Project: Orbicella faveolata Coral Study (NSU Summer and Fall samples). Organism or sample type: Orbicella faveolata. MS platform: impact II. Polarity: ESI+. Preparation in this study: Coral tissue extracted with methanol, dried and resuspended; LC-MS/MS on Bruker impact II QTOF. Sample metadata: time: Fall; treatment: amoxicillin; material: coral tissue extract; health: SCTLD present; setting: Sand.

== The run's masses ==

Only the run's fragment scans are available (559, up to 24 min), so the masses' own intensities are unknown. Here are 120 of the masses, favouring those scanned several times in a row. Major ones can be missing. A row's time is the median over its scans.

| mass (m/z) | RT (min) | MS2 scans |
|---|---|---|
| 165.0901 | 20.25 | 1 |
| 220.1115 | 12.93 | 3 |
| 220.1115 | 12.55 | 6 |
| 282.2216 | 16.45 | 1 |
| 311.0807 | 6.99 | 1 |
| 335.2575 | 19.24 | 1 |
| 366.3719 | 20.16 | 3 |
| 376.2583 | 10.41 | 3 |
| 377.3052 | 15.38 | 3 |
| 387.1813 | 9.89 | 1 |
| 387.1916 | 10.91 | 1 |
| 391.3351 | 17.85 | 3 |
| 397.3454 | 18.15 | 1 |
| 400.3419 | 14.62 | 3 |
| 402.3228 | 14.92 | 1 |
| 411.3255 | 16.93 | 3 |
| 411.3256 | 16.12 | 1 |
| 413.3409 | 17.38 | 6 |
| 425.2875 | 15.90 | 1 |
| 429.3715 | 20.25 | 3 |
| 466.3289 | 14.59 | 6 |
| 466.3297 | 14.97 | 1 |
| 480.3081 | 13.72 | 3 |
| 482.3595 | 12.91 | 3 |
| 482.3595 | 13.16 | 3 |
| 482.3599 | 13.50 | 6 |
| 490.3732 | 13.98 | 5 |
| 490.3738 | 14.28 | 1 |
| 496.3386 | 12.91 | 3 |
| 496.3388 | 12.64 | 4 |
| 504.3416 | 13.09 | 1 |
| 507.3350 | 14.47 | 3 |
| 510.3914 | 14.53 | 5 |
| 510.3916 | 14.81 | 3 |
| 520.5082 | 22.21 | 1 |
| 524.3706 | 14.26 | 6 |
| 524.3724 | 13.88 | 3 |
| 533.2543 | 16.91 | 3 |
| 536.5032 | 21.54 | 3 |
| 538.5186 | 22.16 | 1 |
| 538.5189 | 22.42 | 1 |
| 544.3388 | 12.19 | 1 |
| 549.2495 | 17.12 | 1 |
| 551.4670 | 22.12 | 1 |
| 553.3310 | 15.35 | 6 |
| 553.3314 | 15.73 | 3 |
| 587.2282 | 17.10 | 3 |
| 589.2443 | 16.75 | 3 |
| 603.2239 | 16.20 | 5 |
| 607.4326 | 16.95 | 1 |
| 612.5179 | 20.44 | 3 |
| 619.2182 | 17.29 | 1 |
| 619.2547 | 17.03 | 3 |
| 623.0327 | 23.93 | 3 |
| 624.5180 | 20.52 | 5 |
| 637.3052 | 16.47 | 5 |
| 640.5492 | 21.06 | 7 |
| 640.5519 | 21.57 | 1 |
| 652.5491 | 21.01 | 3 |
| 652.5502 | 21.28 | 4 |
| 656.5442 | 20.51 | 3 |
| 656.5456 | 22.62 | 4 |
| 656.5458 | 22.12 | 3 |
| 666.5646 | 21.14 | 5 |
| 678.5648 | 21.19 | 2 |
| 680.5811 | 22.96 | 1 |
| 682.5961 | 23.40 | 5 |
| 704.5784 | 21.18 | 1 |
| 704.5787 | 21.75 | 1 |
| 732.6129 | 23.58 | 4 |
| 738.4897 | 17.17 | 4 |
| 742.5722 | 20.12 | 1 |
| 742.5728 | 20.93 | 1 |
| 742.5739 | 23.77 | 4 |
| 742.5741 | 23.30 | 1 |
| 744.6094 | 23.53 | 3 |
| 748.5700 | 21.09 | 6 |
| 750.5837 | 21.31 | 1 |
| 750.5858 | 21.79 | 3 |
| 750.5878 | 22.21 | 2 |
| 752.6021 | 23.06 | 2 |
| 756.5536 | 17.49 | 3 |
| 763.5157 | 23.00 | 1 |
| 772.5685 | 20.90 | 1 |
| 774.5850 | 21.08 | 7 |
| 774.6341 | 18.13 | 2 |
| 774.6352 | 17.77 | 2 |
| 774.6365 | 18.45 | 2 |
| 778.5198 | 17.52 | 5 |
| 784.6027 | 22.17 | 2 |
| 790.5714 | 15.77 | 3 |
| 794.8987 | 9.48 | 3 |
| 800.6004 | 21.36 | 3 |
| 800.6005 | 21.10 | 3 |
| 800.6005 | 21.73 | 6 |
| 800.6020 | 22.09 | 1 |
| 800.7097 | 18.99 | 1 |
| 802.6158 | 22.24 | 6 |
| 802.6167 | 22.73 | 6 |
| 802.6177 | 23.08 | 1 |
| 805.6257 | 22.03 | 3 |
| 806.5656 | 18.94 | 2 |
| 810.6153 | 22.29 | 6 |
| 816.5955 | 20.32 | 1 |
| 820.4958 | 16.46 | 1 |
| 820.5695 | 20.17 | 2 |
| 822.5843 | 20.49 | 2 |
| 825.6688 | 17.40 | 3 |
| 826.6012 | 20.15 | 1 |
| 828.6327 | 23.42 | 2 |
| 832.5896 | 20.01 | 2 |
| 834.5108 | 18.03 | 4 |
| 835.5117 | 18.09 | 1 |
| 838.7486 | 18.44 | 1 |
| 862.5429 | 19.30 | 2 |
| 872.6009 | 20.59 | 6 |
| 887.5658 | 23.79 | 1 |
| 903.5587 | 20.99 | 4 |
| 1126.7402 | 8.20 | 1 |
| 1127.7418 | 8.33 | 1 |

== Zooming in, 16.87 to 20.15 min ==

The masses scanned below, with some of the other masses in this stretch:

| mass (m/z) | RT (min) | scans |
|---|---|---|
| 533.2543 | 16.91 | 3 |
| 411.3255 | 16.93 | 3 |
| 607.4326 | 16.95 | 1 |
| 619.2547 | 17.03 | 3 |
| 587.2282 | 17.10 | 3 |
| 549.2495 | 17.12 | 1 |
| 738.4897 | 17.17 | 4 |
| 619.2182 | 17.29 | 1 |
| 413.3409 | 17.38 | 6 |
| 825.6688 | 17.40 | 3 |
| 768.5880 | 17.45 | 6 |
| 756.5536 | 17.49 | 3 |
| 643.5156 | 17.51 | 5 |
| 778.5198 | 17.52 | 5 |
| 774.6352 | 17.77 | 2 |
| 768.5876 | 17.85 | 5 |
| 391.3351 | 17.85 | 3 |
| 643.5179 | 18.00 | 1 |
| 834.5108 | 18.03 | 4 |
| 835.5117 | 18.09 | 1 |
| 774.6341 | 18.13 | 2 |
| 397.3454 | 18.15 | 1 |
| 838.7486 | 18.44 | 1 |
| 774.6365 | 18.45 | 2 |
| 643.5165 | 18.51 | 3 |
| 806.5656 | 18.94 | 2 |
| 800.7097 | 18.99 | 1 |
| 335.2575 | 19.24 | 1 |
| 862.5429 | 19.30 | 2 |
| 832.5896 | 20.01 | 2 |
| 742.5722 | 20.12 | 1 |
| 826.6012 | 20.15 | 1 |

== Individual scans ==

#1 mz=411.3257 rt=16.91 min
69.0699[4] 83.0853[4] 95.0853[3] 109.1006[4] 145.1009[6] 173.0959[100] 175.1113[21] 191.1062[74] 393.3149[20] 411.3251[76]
Ion formula C28H43O2+; adduct and structure open. Confidence 1.00. Likely class: Steroids and steroid derivatives.
Assigned peaks:
  69.0699 = C5H9+
  83.0853 = C6H11+
  145.1009 = C11H13+
  173.0959 = C12H13O+
  175.1113 = C12H15O+
  191.1062 = C12H15O2+
  393.3149 = C28H41O+ (H2O lost)
  411.3251 = C28H43O2+ (precursor)

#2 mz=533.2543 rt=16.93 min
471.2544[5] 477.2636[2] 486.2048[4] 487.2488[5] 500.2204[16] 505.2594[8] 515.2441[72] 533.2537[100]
Likely formula C33H32N4O3 ([M+H]+, ion C33H33N4O3+). Confidence 0.80. Likely class: Tetrapyrroles and derivatives.
Assigned peaks:
  471.2544 = C32H31N4+ (CH2O3 lost)
  487.2488 = C32H31N4O+ (CH2O2 lost)
  500.2204 = C32H28N4O2+•
  505.2594 = C32H33N4O2+ (CO lost)
  515.2441 = C33H31N4O2+ (H2O lost)
  533.2537 = C33H33N4O3+ (precursor)

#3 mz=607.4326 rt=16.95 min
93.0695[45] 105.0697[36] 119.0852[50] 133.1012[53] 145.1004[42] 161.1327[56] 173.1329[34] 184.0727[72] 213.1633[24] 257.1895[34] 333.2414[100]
Formula candidates: C32H64O8P+ 0.63; C39H59O5+ 0.21. The first would be C32H63O8P as [M+H]+. If C32H64O8P+: peaks explained: 333.2414 C21H33O3+, 257.1895 C18H25O+, 213.1633 C16H21+, 173.1329 C13H17+, 161.1327 C12H17+, 145.1004 C11H13+, 133.1012 C10H13+, 119.0852 C9H11+, 105.0697 C8H9+, 93.0695 C7H9+.

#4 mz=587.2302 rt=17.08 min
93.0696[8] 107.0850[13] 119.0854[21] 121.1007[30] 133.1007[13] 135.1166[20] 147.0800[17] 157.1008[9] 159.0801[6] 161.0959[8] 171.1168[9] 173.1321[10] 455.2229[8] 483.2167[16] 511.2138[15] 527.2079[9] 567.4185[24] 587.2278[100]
Tentative composition C35H31N4O5+. A better scan would help confirm this. Confidence 0.58.
Assigned peaks:
  93.0696 = C7H9+
  107.0850 = C8H11+
  119.0854 = C9H11+
  121.1007 = C9H13+
  133.1007 = C10H13+
  135.1166 = C10H15+
  147.0800 = C10H11O+
  157.1008 = C12H13+
  159.0801 = C11H11O+
  161.0959 = C11H13O+
  171.1168 = C13H15+
  173.1321 = C13H17+
  511.2138 = C33H27N4O2+ (C2H4O3 lost)
  527.2079 = C33H27N4O3+ (C2H4O2 lost)
  587.2278 = C35H31N4O5+ (precursor)
Possible structures for C35H30N4O5 [M+H]+ (probability):
  C=CC1=C(C)c2cc3[nH]c(c(C=CC(=O)O)c3C)c3c4nc(cc5[nH]c(cc1n2)c(C)c5C=C)C(C)=C4C(=O)C3C(=O)OC 0.23
  none of these 0.77

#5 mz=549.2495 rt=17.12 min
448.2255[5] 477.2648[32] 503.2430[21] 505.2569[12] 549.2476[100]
Likely formula C33H32N4O4 ([M+H]+, ion C33H33N4O4+). Confidence 0.85. Likely class: Tetrapyrroles and derivatives. A better scan would help confirm this.
Assigned peaks:
  448.2255 = C31H30NO2+
  477.2648 = C31H33N4O+ (C2O3 lost)
  503.2430 = C32H31N4O2+ (CH2O2 lost)
  505.2569 = C32H33N4O2+ (CO2 lost)
  549.2476 = C33H33N4O4+ (precursor)
Possible structures for C33H32N4O4 [M+H]+ (probability):
  C=Cc1c(C)c2cc3nc4c5c6nc(cc7[nH]c(cc1[nH]2)c(C)c7CC)C(C)=C6C(=O)OC5(O)C(=O)CCC4C3C 0.29
  C=CC1=C(C)c2cc3[nH]c(c4c5[nH]c(cc6nc(cc1n2)C(C)=C6CC)c(C)c5C(=O)OC4=O)C(CCC=O)C3C (in silico) 0.03
  none of these 0.68

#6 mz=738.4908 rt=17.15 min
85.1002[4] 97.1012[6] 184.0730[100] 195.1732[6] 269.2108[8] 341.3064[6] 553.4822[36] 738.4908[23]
Fragments with one fitting formula: 97.1012 C7H13+. Formula candidates: C37H73NO11P+ 0.20.

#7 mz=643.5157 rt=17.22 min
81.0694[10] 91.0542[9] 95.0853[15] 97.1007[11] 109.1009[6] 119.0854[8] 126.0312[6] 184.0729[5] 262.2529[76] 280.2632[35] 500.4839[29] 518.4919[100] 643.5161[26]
Likely formula C36H71N2O5P ([M+H]+, ion C36H72N2O5P+). Confidence 0.73.
Assigned peaks:
  81.0694 = C6H9+
  91.0542 = C7H7+
  95.0853 = C7H11+
  97.1007 = C7H13+
  109.1009 = C8H13+
  119.0854 = C9H11+
  126.0312 = C2H9NO3P+
  262.2529 = C18H32N+
  280.2632 = C18H34NO+
  500.4839 = C34H62NO+
  518.4919 = C34H64NO2+
  643.5161 = C36H72N2O5P+ (precursor)
Possible structures for C36H71N2O5P [M+H]+ (probability):
  CCCCCCCCCC=CCCC=CC(O)C(COP(=O)(O)CCN)NC(=O)CCCCCCCCCCCCCCC 0.57
  none of these 0.43

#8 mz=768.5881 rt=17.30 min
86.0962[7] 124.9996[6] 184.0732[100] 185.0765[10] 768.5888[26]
ether phosphatidylcholine; PC O-36:4; C44H82NO7P; [M+H]+.
Assigned peaks:
  86.0962 = C5H12N+
  124.9996 = C2H6O4P+
  768.5888 = C44H83NO7P+ (precursor)

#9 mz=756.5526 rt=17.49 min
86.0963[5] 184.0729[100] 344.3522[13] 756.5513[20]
Likely formula C42H78NO8P ([M+H]+, ion C42H79NO8P+). Confidence 0.93. Likely class: Glycerophospholipids.
Assigned peaks:
  86.0963 = C5H12N+
  344.3522 = C21H46NO2+
  756.5513 = C42H79NO8P+ (precursor)

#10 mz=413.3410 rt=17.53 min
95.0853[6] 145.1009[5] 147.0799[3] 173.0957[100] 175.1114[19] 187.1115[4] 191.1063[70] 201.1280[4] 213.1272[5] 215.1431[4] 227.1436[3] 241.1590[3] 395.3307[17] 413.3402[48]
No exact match. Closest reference: Ergosterol peroxide, CC(C)C(C)C=CC(C)C1CCC2C1(C)CCC1C23C=CC2(CC(O)CCC12C)OO3 ([M+H-H2O]+ 411.3258), shifted by +2.0157 (+H2). 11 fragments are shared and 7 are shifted. That gives C28H45O2+. Most simply two more hydrogens (a reduced form), position undetermined. The link is tentative.
Assigned peaks:
  95.0853 = C7H11+
  145.1009 = C11H13+
  147.0799 = C10H11O+
  173.0957 = C12H13O+
  175.1114 = C12H15O+
  187.1115 = C13H15O+
  191.1063 = C12H15O2+
  201.1280 = C14H17O+
  213.1272 = C15H17O+
  215.1431 = C15H19O+
  227.1436 = C16H19O+
  241.1590 = C17H21O+
  395.3307 = C28H43O+ (H2O lost)
  413.3402 = C28H45O2+ (precursor)

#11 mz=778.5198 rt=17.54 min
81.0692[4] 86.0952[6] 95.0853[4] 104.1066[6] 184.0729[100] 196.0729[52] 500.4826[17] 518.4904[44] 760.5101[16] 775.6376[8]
Precursor loses H2O to 760.5101. Fragments with one fitting formula: 104.1066 C5H14NO+, 86.0952 C5H12N+.

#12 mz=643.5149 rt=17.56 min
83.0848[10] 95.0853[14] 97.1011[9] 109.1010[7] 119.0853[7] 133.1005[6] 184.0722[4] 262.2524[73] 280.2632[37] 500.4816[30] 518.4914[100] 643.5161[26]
Likely formula C36H71N2O5P ([M+H]+, ion C36H72N2O5P+). Confidence 0.73.
Assigned peaks:
  83.0848 = C6H11+
  95.0853 = C7H11+
  97.1011 = C7H13+
  109.1010 = C8H13+
  119.0853 = C9H11+
  133.1005 = C10H13+
  262.2524 = C18H32N+
  280.2632 = C18H34NO+
  500.4816 = C34H62NO+
  518.4914 = C34H64NO2+
  643.5161 = C36H72N2O5P+ (precursor)
Possible structures for C36H71N2O5P [M+H]+ (probability):
  CCCCCCCCCC=CCCC=CC(O)C(COP(=O)(O)CCN)NC(=O)CCCCCCCCCCCCCCC 0.57
  none of these 0.43

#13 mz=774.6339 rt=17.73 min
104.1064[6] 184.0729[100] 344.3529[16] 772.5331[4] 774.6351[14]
Likely formula C44H88NO7P ([M+H]+, ion C44H89NO7P+). Confidence 0.93. Likely class: Glycerophospholipids.
Assigned peaks:
  104.1064 = C5H14NO+
  344.3529 = C21H46NO2+
  774.6351 = C44H89NO7P+ (precursor)

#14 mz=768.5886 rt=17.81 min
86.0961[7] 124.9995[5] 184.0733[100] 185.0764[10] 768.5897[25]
Level 3: PC O-36:4 | C44H82NO7P | [M+H]+. Only the total of carbons and double bonds is known.
Assigned peaks:
  86.0961 = C5H12N+
  124.9995 = C2H6O4P+
  768.5897 = C44H83NO7P+ (precursor)

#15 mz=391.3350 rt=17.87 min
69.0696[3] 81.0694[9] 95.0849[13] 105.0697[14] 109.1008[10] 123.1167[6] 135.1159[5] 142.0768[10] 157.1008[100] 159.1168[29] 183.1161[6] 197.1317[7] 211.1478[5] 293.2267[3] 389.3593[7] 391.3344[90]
Formula candidates: C29H43+ 0.86. If C29H43+: fragment formulas: 211.1478 C16H19+, 197.1317 C15H17+, 183.1161 C14H15+, 159.1168 C12H15+, 157.1008 C12H13+, 135.1159 C10H15+, 123.1167 C9H15+, 109.1008 C8H13+, 105.0697 C8H9+, 95.0849 C7H11+, 81.0694 C6H9+.

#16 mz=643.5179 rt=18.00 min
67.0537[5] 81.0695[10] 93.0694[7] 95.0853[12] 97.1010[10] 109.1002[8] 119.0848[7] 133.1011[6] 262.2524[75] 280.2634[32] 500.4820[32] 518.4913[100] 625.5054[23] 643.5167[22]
Likely formula C36H71N2O5P ([M+H]+, ion C36H72N2O5P+). Confidence 0.73.
Assigned peaks:
  67.0537 = C5H7+
  81.0695 = C6H9+
  93.0694 = C7H9+
  95.0853 = C7H11+
  97.1010 = C7H13+
  109.1002 = C8H13+
  119.0848 = C9H11+
  133.1011 = C10H13+
  262.2524 = C18H32N+
  280.2634 = C18H34NO+
  500.4820 = C34H62NO+
  518.4913 = C34H64NO2+
  625.5054 = C36H70N2O4P+ (H2O lost)
  643.5167 = C36H72N2O5P+ (precursor)
Possible structures for C36H71N2O5P [M+H]+ (probability):
  CCCCCCCCCC=CCCC=CC(O)C(COP(=O)(O)CCN)NC(=O)CCCCCCCCCCCCCCC 0.57
  none of these 0.43

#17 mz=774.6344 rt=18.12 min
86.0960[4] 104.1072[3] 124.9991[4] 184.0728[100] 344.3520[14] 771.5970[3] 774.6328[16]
Level 3: PC O-36:1 | C44H88NO7P | [M+H]+.
Assigned peaks:
  344.3520 = C21H46NO2+
  774.6328 = C44H89NO7P+ (precursor)

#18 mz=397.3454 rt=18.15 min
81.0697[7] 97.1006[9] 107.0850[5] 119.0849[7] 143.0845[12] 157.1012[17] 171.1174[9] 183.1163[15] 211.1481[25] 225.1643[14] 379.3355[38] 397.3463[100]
Ion formula C28H45O+; adduct and structure open. Confidence 0.99.
Assigned peaks:
  81.0697 = C6H9+
  97.1006 = C7H13+
  107.0850 = C8H11+
  119.0849 = C9H11+
  143.0845 = C11H11+
  157.1012 = C12H13+
  171.1174 = C13H15+
  183.1163 = C14H15+
  211.1481 = C16H19+
  225.1643 = C17H21+
  379.3355 = C28H43+ (H2O lost)
  397.3463 = C28H45O+ (precursor)

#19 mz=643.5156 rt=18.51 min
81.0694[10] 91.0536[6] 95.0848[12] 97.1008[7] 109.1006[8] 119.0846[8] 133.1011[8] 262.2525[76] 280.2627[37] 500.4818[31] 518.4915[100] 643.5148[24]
Likely formula C36H71N2O5P ([M+H]+, ion C36H72N2O5P+). Confidence 0.73.
Assigned peaks:
  81.0694 = C6H9+
  91.0536 = C7H7+
  95.0848 = C7H11+
  97.1008 = C7H13+
  109.1006 = C8H13+
  119.0846 = C9H11+
  133.1011 = C10H13+
  262.2525 = C18H32N+
  280.2627 = C18H34NO+
  500.4818 = C34H62NO+
  518.4915 = C34H64NO2+
  643.5148 = C36H72N2O5P+ (precursor)
Possible structures for C36H71N2O5P [M+H]+ (probability):
  CCCCCCCCCC=CCCC=CC(O)C(COP(=O)(O)CCN)NC(=O)CCCCCCCCCCCCCCC 0.57
  none of these 0.43

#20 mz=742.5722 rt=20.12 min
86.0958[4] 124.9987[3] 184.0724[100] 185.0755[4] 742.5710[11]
Likely formula C42H80NO7P ([M+H]+, ion C42H81NO7P+). Confidence 0.94. Likely class: Glycerophospholipids.

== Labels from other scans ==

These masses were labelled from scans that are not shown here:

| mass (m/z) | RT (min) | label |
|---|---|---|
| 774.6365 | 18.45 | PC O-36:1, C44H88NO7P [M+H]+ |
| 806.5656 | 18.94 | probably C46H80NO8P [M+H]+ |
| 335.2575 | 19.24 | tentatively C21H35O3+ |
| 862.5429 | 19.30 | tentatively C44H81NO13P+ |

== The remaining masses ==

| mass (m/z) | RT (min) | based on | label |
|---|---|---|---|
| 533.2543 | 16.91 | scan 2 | probably C33H32N4O3 [M+H]+ |
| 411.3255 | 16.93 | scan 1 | C28H43O2+ |
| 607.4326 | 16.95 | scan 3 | no label |
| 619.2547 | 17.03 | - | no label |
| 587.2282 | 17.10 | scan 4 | tentatively C35H31N4O5+ |
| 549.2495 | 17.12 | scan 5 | probably C33H32N4O4 [M+H]+ |
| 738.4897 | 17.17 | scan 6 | no label |
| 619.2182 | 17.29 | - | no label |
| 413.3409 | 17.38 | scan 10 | C28H45O2+ |
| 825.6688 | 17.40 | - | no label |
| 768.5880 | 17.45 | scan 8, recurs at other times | PC O-36:4, C44H82NO7P [M+H]+ (perhaps background, or a peak's tail) |
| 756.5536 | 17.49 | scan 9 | probably C42H78NO8P [M+H]+ |
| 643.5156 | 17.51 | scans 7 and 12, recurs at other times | probably C36H71N2O5P [M+H]+ (perhaps background, or a peak's tail) |
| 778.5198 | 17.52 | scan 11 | no label |
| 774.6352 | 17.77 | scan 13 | probably C44H88NO7P [M+H]+ |
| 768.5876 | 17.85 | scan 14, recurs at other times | PC O-36:4, C44H82NO7P [M+H]+ (perhaps background, or a peak's tail) |
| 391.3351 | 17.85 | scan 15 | no label |
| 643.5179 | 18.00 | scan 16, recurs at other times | probably C36H71N2O5P [M+H]+ (perhaps background, or a peak's tail) |
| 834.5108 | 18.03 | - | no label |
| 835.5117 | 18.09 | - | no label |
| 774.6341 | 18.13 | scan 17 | PC O-36:1, C44H88NO7P [M+H]+ |
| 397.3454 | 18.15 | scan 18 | C28H45O+ |
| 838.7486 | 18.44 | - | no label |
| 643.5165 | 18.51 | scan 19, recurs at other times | probably C36H71N2O5P [M+H]+ (perhaps background, or a peak's tail) |
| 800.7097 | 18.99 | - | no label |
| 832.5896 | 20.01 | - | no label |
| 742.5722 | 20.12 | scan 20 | probably C42H80NO7P [M+H]+ |
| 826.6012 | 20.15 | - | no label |